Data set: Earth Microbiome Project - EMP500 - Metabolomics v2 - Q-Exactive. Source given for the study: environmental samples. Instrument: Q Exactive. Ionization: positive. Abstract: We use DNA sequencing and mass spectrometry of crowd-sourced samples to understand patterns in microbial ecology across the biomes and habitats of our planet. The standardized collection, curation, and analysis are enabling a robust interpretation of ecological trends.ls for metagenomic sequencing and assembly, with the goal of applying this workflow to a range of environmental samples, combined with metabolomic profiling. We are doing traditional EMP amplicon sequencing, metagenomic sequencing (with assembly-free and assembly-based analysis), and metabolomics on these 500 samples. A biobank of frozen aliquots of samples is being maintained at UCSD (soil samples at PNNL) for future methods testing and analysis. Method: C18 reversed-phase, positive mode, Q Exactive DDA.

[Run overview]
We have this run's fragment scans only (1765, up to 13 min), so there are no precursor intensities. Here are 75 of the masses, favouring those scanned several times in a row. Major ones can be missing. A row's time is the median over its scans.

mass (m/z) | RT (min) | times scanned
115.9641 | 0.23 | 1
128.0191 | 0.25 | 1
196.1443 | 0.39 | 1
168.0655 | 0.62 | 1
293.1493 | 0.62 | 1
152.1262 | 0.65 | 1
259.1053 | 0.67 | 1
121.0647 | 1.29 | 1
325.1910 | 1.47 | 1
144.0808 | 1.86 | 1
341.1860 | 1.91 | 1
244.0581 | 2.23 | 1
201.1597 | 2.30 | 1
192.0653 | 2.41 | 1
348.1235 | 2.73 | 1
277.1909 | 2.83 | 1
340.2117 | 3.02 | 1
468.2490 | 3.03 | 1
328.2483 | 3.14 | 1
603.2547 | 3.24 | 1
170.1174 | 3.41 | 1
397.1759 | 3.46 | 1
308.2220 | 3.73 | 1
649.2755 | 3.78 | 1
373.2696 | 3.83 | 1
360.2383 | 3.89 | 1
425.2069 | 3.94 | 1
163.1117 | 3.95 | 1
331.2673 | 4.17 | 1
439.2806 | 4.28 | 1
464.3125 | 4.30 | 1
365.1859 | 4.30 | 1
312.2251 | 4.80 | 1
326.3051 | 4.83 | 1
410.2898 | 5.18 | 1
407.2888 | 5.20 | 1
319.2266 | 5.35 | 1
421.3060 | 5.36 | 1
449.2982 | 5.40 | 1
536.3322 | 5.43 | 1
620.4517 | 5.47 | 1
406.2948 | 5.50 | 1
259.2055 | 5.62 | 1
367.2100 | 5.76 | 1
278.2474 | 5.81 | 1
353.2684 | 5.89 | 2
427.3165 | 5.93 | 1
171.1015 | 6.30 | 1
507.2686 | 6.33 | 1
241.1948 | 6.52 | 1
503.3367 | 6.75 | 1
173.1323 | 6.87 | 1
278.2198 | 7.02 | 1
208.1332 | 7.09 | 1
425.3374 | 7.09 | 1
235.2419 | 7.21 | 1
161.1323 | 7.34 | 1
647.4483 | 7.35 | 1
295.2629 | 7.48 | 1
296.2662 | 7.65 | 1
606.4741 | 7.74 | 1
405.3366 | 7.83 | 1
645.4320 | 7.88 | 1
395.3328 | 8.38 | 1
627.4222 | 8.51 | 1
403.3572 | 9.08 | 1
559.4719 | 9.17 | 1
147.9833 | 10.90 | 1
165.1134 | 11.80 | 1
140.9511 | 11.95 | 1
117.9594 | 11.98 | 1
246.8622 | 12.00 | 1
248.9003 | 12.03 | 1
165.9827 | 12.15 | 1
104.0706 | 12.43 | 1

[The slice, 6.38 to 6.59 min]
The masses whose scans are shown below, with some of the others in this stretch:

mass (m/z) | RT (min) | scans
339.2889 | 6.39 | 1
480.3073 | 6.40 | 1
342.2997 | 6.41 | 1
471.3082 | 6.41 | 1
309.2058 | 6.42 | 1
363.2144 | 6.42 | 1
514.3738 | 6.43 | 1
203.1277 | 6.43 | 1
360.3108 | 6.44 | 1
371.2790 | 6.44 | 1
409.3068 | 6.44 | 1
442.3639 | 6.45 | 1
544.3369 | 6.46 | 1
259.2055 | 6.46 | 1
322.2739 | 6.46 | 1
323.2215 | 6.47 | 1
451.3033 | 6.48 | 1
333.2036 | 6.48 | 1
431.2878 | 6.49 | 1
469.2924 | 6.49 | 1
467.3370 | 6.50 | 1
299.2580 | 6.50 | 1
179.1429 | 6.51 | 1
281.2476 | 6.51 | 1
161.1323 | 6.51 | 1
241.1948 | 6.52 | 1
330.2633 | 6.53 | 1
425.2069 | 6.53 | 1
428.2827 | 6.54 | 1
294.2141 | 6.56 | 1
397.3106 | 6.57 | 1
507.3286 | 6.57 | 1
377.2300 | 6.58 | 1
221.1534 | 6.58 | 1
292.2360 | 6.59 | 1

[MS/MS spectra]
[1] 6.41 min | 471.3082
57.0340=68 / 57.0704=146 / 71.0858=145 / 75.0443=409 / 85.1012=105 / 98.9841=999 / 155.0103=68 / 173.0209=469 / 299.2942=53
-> A weak lead: LPG O-16:0, C22H47O8P, [M+H]+.
Peaks: 57.0340 C3H5O+; 57.0704 C4H9+; 71.0858 C5H11+; 75.0443 C3H7O2+; 85.1012 C6H13+; 98.9841 H4O4P+; 155.0103 C3H8O5P+; 173.0209 C3H10O6P+; 299.2942 C19H39O2+

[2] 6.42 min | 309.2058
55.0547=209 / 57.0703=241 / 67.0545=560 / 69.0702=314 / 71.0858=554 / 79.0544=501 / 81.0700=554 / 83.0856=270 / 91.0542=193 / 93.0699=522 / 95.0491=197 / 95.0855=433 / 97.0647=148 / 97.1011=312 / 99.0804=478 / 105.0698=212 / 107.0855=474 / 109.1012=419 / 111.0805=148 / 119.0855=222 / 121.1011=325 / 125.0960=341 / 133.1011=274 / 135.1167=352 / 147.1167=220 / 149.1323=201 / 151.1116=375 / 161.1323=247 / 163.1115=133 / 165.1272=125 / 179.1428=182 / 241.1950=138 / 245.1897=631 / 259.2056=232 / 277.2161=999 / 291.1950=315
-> Ion formula C18H29O4+; adduct and structure open.
Peaks: 55.0547 C4H7+; 57.0703 C4H9+; 67.0545 C5H7+; 69.0702 C5H9+; 71.0858 C5H11+; 79.0544 C6H7+; 81.0700 C6H9+; 83.0856 C6H11+; 91.0542 C7H7+; 93.0699 C7H9+; 95.0491 C6H7O+; 95.0855 C7H11+; 97.0647 C6H9O+; 97.1011 C7H13+; 99.0804 C6H11O+; 105.0698 C8H9+; 107.0855 C8H11+; 109.1012 C8H13+; 111.0805 C7H11O+; 119.0855 C9H11+; 125.0960 C8H13O+; 147.1167 C11H15+; 149.1323 C11H17+; 151.1116 C10H15O+; 161.1323 C12H17+; 163.1115 C11H15O+; 165.1272 C11H17O+; 179.1428 C12H19O+; 245.1897 C17H25O+ loss of CH2O2 + H2O; 291.1950 C18H27O3+ loss of H2O

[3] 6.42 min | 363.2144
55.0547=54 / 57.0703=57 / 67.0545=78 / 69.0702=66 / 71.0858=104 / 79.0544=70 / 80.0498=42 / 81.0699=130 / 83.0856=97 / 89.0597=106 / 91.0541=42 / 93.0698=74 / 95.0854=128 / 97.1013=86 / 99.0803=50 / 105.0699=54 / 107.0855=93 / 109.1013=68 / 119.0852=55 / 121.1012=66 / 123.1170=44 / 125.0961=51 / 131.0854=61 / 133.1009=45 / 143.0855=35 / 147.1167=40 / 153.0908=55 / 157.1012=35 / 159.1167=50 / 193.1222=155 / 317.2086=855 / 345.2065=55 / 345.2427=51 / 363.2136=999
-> Best ion formula, uncertain: C19H32NaO5+.
Peaks: 55.0547 C4H7+; 57.0703 C4H9+; 67.0545 C5H7+; 69.0702 C5H9+; 71.0858 C5H11+; 79.0544 C6H7+; 81.0699 C6H9+; 83.0856 C6H11+; 91.0541 C7H7+; 93.0698 C7H9+; 95.0854 C7H11+; 97.1013 C7H13+; 99.0803 C6H11O+; 105.0699 C8H9+; 107.0855 C8H11+; 109.1013 C8H13+; 119.0852 C9H11+; 123.1170 C9H15+; 125.0961 C8H13O+; 131.0854 C10H11+; 143.0855 C11H11+; 147.1167 C11H15+; 153.0908 C9H13O2+; 157.1012 C12H13+; 159.1167 C12H15+; 193.1222 C12H17O2+; 317.2086 C18H30NaO3+ loss of CH2O2; 363.2136 C19H32NaO5+ precursor

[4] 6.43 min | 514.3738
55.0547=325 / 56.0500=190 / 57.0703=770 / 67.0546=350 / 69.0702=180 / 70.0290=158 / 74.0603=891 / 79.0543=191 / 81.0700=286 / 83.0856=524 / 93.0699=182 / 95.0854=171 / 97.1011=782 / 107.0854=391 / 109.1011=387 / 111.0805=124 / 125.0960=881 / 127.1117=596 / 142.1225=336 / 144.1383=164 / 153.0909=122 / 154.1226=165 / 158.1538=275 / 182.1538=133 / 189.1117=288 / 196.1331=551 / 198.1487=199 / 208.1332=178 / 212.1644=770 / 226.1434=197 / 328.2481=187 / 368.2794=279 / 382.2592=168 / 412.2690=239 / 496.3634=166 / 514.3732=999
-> Ion formula C28H52NO7+; adduct and structure open.
Peaks: 55.0547 C4H7+; 56.0500 C3H6N+; 57.0703 C4H9+; 67.0546 C5H7+; 69.0702 C5H9+; 70.0290 C3H4NO+; 74.0603 C3H8NO+; 79.0543 C6H7+; 81.0700 C6H9+; 83.0856 C6H11+; 93.0699 C7H9+; 95.0854 C7H11+; 97.1011 C7H13+; 107.0854 C8H11+; 109.1011 C8H13+; 111.0805 C7H11O+; 125.0960 C8H13O+; 127.1117 C8H15O+; 142.1225 C8H16NO+; 144.1383 C8H18NO+; 153.0909 C9H13O2+; 154.1226 C9H16NO+; 158.1538 C9H20NO+; 182.1538 C11H20NO+; 189.1117 C9H17O4+; 196.1331 C11H18NO2+; 198.1487 C11H20NO2+; 208.1332 C12H18NO2+; 212.1644 C12H22NO2+; 226.1434 C12H20NO3+; 328.2481 C18H34NO4+; 368.2794 C21H38NO4+; 382.2592 C21H36NO5+; 412.2690 C22H38NO6+; 496.3634 C28H50NO6+ loss of H2O; 514.3732 C28H52NO7+ precursor

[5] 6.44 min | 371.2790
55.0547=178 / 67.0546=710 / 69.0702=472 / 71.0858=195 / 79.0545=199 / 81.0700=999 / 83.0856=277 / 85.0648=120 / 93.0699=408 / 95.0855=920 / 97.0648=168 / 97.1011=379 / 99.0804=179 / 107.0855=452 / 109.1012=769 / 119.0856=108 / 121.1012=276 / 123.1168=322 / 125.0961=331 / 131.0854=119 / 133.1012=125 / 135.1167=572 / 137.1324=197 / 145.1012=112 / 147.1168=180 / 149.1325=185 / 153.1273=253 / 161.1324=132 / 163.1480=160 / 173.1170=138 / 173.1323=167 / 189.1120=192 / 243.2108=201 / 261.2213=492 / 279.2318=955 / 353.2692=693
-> Likely formula C21H38O5 ([M+H]+, ion C21H39O5+).
Peaks: 55.0547 C4H7+; 67.0546 C5H7+; 69.0702 C5H9+; 71.0858 C5H11+; 79.0545 C6H7+; 81.0700 C6H9+; 83.0856 C6H11+; 85.0648 C5H9O+; 93.0699 C7H9+; 95.0855 C7H11+; 97.0648 C6H9O+; 97.1011 C7H13+; 99.0804 C6H11O+; 107.0855 C8H11+; 109.1012 C8H13+; 119.0856 C9H11+; 123.1168 C9H15+; 125.0961 C8H13O+; 131.0854 C10H11+; 137.1324 C10H17+; 145.1012 C11H13+; 147.1168 C11H15+; 149.1325 C11H17+; 153.1273 C10H17O+; 161.1324 C12H17+; 163.1480 C12H19+; 173.1170 C9H17O3+; 173.1323 C13H17+; 189.1120 C9H17O4+; 243.2108 C18H27+; 261.2213 C18H29O+; 279.2318 C18H31O2+ loss of C3H8O3; 353.2692 C21H37O4+ loss of H2O

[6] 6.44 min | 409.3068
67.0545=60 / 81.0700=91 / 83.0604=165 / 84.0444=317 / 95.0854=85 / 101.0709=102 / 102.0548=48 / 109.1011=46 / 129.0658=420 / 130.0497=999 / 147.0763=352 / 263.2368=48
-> Likely formula C23H40N2O4 ([M+H]+, ion C23H41N2O4+). Likely class: Carboxylic acids and derivatives.
Peaks: 67.0545 C5H7+; 81.0700 C6H9+; 83.0604 C4H7N2+; 84.0444 C4H6NO+; 95.0854 C7H11+; 101.0709 C4H9N2O+; 102.0548 C4H8NO2+; 109.1011 C8H13+; 129.0658 C5H9N2O2+; 130.0497 C5H8NO3+; 147.0763 C5H11N2O3+; 263.2368 C18H31O+

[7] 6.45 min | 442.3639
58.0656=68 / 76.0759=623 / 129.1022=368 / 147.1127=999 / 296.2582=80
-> Likely formula C24H47N3O4 ([M+H]+, ion C24H48N3O4+). Likely class: Carboxylic acids and derivatives.
Peaks: 58.0656 C3H8N+; 76.0759 C3H10NO+; 129.1022 C6H13N2O+; 147.1127 C6H15N2O2+; 296.2582 C18H34NO2+

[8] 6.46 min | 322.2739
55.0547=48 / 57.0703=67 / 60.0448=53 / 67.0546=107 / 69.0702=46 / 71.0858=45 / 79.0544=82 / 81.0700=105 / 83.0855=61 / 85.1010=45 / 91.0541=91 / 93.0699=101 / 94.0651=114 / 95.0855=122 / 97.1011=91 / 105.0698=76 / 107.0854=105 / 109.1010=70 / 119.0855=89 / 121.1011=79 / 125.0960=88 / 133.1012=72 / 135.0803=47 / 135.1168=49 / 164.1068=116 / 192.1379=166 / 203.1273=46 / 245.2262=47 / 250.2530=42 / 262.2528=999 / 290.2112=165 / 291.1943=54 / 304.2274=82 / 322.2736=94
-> A weak lead: Cer 20:2;O2, C20H37NO3, [M+H-H2O]+.
Peaks: 55.0547 C4H7+; 57.0703 C4H9+; 60.0448 C2H6NO+; 67.0546 C5H7+; 69.0702 C5H9+; 71.0858 C5H11+; 79.0544 C6H7+; 81.0700 C6H9+; 83.0855 C6H11+; 85.1010 C6H13+; 91.0541 C7H7+; 93.0699 C7H9+; 94.0651 C6H8N+; 95.0855 C7H11+; 97.1011 C7H13+; 105.0698 C8H9+; 107.0854 C8H11+; 109.1010 C8H13+; 119.0855 C9H11+; 125.0960 C8H13O+; 135.0803 C9H11O+; 164.1068 C10H14NO+; 192.1379 C12H18NO+; 245.2262 C18H29+ loss of C2H7NO2; 250.2530 C17H32N+ loss of C3H4O2; 262.2528 C18H32N+ loss of C2H4O2; 322.2736 C20H36NO2+ precursor

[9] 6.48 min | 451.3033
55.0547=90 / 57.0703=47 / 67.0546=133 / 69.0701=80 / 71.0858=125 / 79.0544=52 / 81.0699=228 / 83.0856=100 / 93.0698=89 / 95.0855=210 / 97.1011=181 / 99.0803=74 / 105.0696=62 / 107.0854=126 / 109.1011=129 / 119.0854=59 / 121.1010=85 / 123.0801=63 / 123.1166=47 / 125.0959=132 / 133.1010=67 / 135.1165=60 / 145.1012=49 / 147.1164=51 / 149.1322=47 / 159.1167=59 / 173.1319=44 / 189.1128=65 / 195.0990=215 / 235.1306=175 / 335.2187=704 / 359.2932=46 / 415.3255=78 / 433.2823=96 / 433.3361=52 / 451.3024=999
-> Best ion formula, uncertain: C24H44NaO6+.
Peaks: 55.0547 C4H7+; 57.0703 C4H9+; 67.0546 C5H7+; 69.0701 C5H9+; 71.0858 C5H11+; 79.0544 C6H7+; 81.0699 C6H9+; 83.0856 C6H11+; 93.0698 C7H9+; 95.0855 C7H11+; 97.1011 C7H13+; 99.0803 C6H11O+; 105.0696 C8H9+; 107.0854 C8H11+; 109.1011 C8H13+; 119.0854 C9H11+; 123.0801 C8H11O+; 123.1166 C9H15+; 125.0959 C8H13O+; 145.1012 C11H13+; 147.1164 C11H15+; 149.1322 C11H17+; 159.1167 C12H15+; 173.1319 C13H17+; 189.1128 C9H17O4+; 195.0990 C9H16NaO3+; 235.1306 C12H20NaO3+; 335.2187 C18H32NaO4+; 359.2932 C24H39O2+; 451.3024 C24H44NaO6+ precursor

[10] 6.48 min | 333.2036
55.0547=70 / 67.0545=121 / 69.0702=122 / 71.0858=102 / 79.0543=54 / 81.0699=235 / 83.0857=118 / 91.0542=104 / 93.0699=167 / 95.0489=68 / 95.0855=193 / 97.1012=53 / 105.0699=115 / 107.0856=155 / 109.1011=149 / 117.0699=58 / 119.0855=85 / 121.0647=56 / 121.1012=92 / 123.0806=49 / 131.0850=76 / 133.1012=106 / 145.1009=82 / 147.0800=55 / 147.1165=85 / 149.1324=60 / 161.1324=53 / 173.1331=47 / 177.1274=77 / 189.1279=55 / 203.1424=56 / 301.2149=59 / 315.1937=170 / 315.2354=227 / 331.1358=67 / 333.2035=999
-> Best ion formula, uncertain: C18H30NaO4+.
Peaks: 55.0547 C4H7+; 67.0545 C5H7+; 69.0702 C5H9+; 71.0858 C5H11+; 79.0543 C6H7+; 81.0699 C6H9+; 83.0857 C6H11+; 91.0542 C7H7+; 93.0699 C7H9+; 95.0489 C6H7O+; 95.0855 C7H11+; 97.1012 C7H13+; 105.0699 C8H9+; 107.0856 C8H11+; 109.1011 C8H13+; 117.0699 C9H9+; 119.0855 C9H11+; 121.0647 C8H9O+; 123.0806 C8H11O+; 131.0850 C10H11+; 145.1009 C11H13+; 147.0800 C10H11O+; 147.1165 C11H15+; 149.1324 C11H17+; 161.1324 C12H17+; 173.1331 C13H17+; 177.1274 C12H17O+; 189.1279 C13H17O+; 203.1424 C14H19O+; 315.1937 C18H28NaO3+ loss of H2O; 333.2035 C18H30NaO4+ precursor

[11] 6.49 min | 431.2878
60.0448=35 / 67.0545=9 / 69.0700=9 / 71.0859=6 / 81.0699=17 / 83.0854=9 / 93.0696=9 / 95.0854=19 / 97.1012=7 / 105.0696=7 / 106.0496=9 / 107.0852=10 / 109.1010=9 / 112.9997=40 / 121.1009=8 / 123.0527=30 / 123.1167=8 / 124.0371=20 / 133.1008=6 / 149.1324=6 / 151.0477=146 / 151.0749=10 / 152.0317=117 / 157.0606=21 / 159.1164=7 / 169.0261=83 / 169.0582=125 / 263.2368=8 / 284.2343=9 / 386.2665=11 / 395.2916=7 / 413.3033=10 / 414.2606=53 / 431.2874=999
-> Comes out with scan 6, and together they fit one molecule, C23H40N2O4, as [M+H]+ there and [M+Na]+ here. That would make the ion C23H40N2NaO4+.
Peaks: 60.0448 C2H6NO+; 67.0545 C5H7+; 69.0700 C5H9+; 71.0859 C5H11+; 81.0699 C6H9+; 83.0854 C6H11+; 93.0696 C7H9+; 95.0854 C7H11+; 97.1012 C7H13+; 105.0696 C8H9+; 106.0496 C3H8NO3+; 107.0852 C8H11+; 109.1010 C8H13+; 123.0527 C4H8N2NaO+; 123.1167 C9H15+; 124.0371 C4H7NNaO2+; 149.1324 C11H17+; 151.0477 C5H8N2NaO2+; 151.0749 C9H11O2+; 152.0317 C5H7NNaO3+; 157.0606 C6H9N2O3+; 159.1164 C12H15+; 169.0582 C5H10N2NaO3+; 263.2368 C18H31O+; 284.2343 C18H31NNa+; 386.2665 C22H37NNaO3+ loss of CH3NO; 414.2606 C23H37NNaO4+ loss of NH3; 431.2874 C23H40N2NaO4+ precursor

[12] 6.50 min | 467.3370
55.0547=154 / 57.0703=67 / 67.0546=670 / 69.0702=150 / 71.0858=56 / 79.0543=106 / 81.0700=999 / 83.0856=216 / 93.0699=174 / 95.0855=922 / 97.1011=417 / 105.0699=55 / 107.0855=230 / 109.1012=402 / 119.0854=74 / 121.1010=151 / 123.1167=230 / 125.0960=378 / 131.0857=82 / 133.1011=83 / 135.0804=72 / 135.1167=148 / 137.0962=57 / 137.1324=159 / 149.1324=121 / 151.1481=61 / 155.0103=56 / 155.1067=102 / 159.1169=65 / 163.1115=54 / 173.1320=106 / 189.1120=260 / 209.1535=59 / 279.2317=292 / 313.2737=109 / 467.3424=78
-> Ion formula C27H47O6+; adduct and structure open. Likely class: Fatty Acyls.
Peaks: 55.0547 C4H7+; 57.0703 C4H9+; 67.0546 C5H7+; 69.0702 C5H9+; 71.0858 C5H11+; 79.0543 C6H7+; 81.0700 C6H9+; 83.0856 C6H11+; 93.0699 C7H9+; 95.0855 C7H11+; 97.1011 C7H13+; 105.0699 C8H9+; 107.0855 C8H11+; 109.1012 C8H13+; 119.0854 C9H11+; 123.1167 C9H15+; 125.0960 C8H13O+; 131.0857 C10H11+; 135.0804 C9H11O+; 137.0962 C9H13O+; 137.1324 C10H17+; 149.1324 C11H17+; 151.1481 C11H19+; 155.1067 C9H15O2+; 159.1169 C12H15+; 163.1115 C11H15O+; 173.1320 C13H17+; 189.1120 C9H17O4+; 209.1535 C13H21O2+; 279.2317 C18H31O2+; 313.2737 C19H37O3+

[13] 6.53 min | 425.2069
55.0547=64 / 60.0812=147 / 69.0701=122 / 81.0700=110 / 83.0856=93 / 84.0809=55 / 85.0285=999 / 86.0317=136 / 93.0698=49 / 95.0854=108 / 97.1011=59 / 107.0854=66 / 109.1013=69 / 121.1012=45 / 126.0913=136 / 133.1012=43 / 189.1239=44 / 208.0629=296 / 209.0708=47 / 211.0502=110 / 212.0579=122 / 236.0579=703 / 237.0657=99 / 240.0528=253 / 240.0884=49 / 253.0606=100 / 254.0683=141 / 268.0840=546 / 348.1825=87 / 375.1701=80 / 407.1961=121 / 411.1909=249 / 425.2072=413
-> [M+H]+ of C24H28N2O5; a weak lead is COC(=O)c1cccc2nc3c(C(O)C(CCCC(C)C)C(=O)OC)cccc3nc12 or something close to it. Likely class: Diazanaphthalenes.
Peaks: 55.0547 C4H7+; 60.0812 C3H10N+; 69.0701 C5H9+; 81.0700 C6H9+; 83.0856 C6H11+; 84.0809 C5H10N+; 85.0285 C4H5O2+; 93.0698 C7H9+; 95.0854 C7H11+; 97.1011 C7H13+; 107.0854 C8H11+; 109.1013 C8H13+; 126.0913 C7H12NO+; 189.1239 C8H17N2O3+; 208.0629 C13H8N2O+•; 209.0708 C13H9N2O+; 211.0502 C12H7N2O2+; 212.0579 C12H8N2O2+•; 236.0579 C14H8N2O2+•; 237.0657 C14H9N2O2+; 240.0528 C13H8N2O3+•; 253.0606 C14H9N2O3+; 254.0683 C14H10N2O3+•; 268.0840 C15H12N2O3+•; 375.1701 C23H23N2O3+; 407.1961 C24H27N2O4+ loss of H2O; 411.1909 C23H27N2O5+ loss of CH2; 425.2072 C24H29N2O5+ precursor
Possible structures for C24H28N2O5 [M+H]+ (probability): COC(=O)c1cccc2nc3c(C(O)C(CCCC(C)C)C(=O)OC)cccc3nc12, p=0.18; streptophenazine O, CCCCCCCC(C(=O)O)C(O)c1cccc2nc3c(C(=O)OC)cccc3nc12, p=0.10; CCC(C)CCCC(C(=O)OC)C(O)c1cccc2nc3c(C(=O)O)cccc3nc12, p=0.09; Streptophenazine N, COC(=O)c1cccc2nc3c(C(O)C(CCCCC(C)C)C(=O)O)cccc3nc12, p=0.09; COC(=O)C(CCCCC(C)C)C(O)c1cccc2nc3c(C(=O)O)cccc3nc12 (in silico), p=0.03; none of these, p=0.51

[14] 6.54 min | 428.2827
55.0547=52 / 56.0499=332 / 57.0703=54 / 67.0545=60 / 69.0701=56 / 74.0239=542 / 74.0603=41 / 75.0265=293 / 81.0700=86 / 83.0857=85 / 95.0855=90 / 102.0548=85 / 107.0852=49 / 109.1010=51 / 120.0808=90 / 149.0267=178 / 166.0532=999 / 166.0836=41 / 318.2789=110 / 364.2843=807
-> Likely formula C23H41NO4S ([M+H]+, ion C23H42NO4S+). Likely class: Carboxylic acids and derivatives.
Peaks: 55.0547 C4H7+; 56.0499 C3H6N+; 57.0703 C4H9+; 67.0545 C5H7+; 69.0701 C5H9+; 74.0239 C2H4NO2+; 74.0603 C3H8NO+; 75.0265 C3H7S+; 81.0700 C6H9+; 83.0857 C6H11+; 95.0855 C7H11+; 102.0548 C4H8NO2+; 107.0852 C8H11+; 109.1010 C8H13+; 120.0808 C8H10N+; 149.0267 C5H9O3S+; 166.0532 C5H12NO3S+; 318.2789 C21H36NO+; 364.2843 C22H38NO3+ loss of CH4OS

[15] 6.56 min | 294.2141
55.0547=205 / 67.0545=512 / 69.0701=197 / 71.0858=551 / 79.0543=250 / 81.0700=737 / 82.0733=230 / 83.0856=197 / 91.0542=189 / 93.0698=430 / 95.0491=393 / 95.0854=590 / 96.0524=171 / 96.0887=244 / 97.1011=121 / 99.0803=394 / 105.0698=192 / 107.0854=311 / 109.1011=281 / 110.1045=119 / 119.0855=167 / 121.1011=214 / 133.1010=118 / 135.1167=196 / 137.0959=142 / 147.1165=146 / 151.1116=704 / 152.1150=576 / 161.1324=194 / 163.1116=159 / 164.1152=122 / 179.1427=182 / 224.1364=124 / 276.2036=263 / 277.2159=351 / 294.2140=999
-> Ion formula C18H29O3+; adduct and structure open. Likely class: Fatty Acyls. What was isolated is the M+1 isotope of that ion.

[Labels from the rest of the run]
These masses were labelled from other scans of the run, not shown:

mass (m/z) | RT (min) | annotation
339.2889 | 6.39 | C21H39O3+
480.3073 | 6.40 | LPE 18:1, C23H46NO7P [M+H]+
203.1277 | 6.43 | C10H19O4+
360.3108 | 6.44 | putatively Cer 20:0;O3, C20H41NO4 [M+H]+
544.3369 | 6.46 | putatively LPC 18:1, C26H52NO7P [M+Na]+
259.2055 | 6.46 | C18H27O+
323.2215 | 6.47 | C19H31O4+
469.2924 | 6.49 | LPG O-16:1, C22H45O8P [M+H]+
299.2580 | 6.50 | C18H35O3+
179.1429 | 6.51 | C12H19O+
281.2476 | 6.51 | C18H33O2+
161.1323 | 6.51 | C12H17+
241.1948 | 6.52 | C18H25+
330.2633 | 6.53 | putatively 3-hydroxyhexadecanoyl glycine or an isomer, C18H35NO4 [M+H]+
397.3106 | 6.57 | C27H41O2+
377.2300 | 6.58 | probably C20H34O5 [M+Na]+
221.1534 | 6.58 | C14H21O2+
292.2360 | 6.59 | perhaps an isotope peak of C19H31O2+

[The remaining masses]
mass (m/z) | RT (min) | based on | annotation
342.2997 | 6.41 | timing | probably [M+H-H2O]+ of the molecule that gives 360.3108 (putatively Cer 20:0;O3)
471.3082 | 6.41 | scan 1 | tentatively LPG O-16:0, C22H47O8P [M+H]+
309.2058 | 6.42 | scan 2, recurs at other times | C18H29O4+ (perhaps background, or a peak's tail)
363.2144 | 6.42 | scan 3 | tentatively C19H32NaO5+
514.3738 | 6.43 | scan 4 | C28H52NO7+
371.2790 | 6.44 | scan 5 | probably C21H38O5 [M+H]+
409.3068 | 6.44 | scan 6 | probably C23H40N2O4 [M+H]+
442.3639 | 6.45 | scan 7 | probably C24H47N3O4 [M+H]+
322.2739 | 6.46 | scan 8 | tentatively Cer 20:2;O2, C20H37NO3 [M+H-H2O]+
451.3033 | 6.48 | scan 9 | tentatively C24H44NaO6+
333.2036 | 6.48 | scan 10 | tentatively C18H30NaO4+
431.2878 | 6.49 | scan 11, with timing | probably [M+Na]+ of the molecule that gives 409.3068 (C23H40N2O4)
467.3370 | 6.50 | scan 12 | C27H47O6+
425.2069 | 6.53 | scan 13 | tentatively COC(=O)c1cccc2nc3c(C(O)C(CCCC(C)C)C(=O)OC)cccc3nc12 or an isomer, C24H28N2O5 [M+H]+
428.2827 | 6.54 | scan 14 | probably C23H41NO4S [M+H]+
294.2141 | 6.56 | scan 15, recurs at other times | perhaps an isotope peak of C18H29O3+ (perhaps background, or a peak's tail)
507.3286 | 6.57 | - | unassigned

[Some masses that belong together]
- At 6.44 min, 2 masses probably come from one molecule, putatively Cer 20:0;O3 (C20H41NO4): 360.3108 [M+H]+ and 342.2997 [M+H-H2O]+.
- At 6.44 min, 2 masses probably come from one molecule, C23H40N2O4: 409.3068 [M+H]+ and 431.2878 [M+Na]+.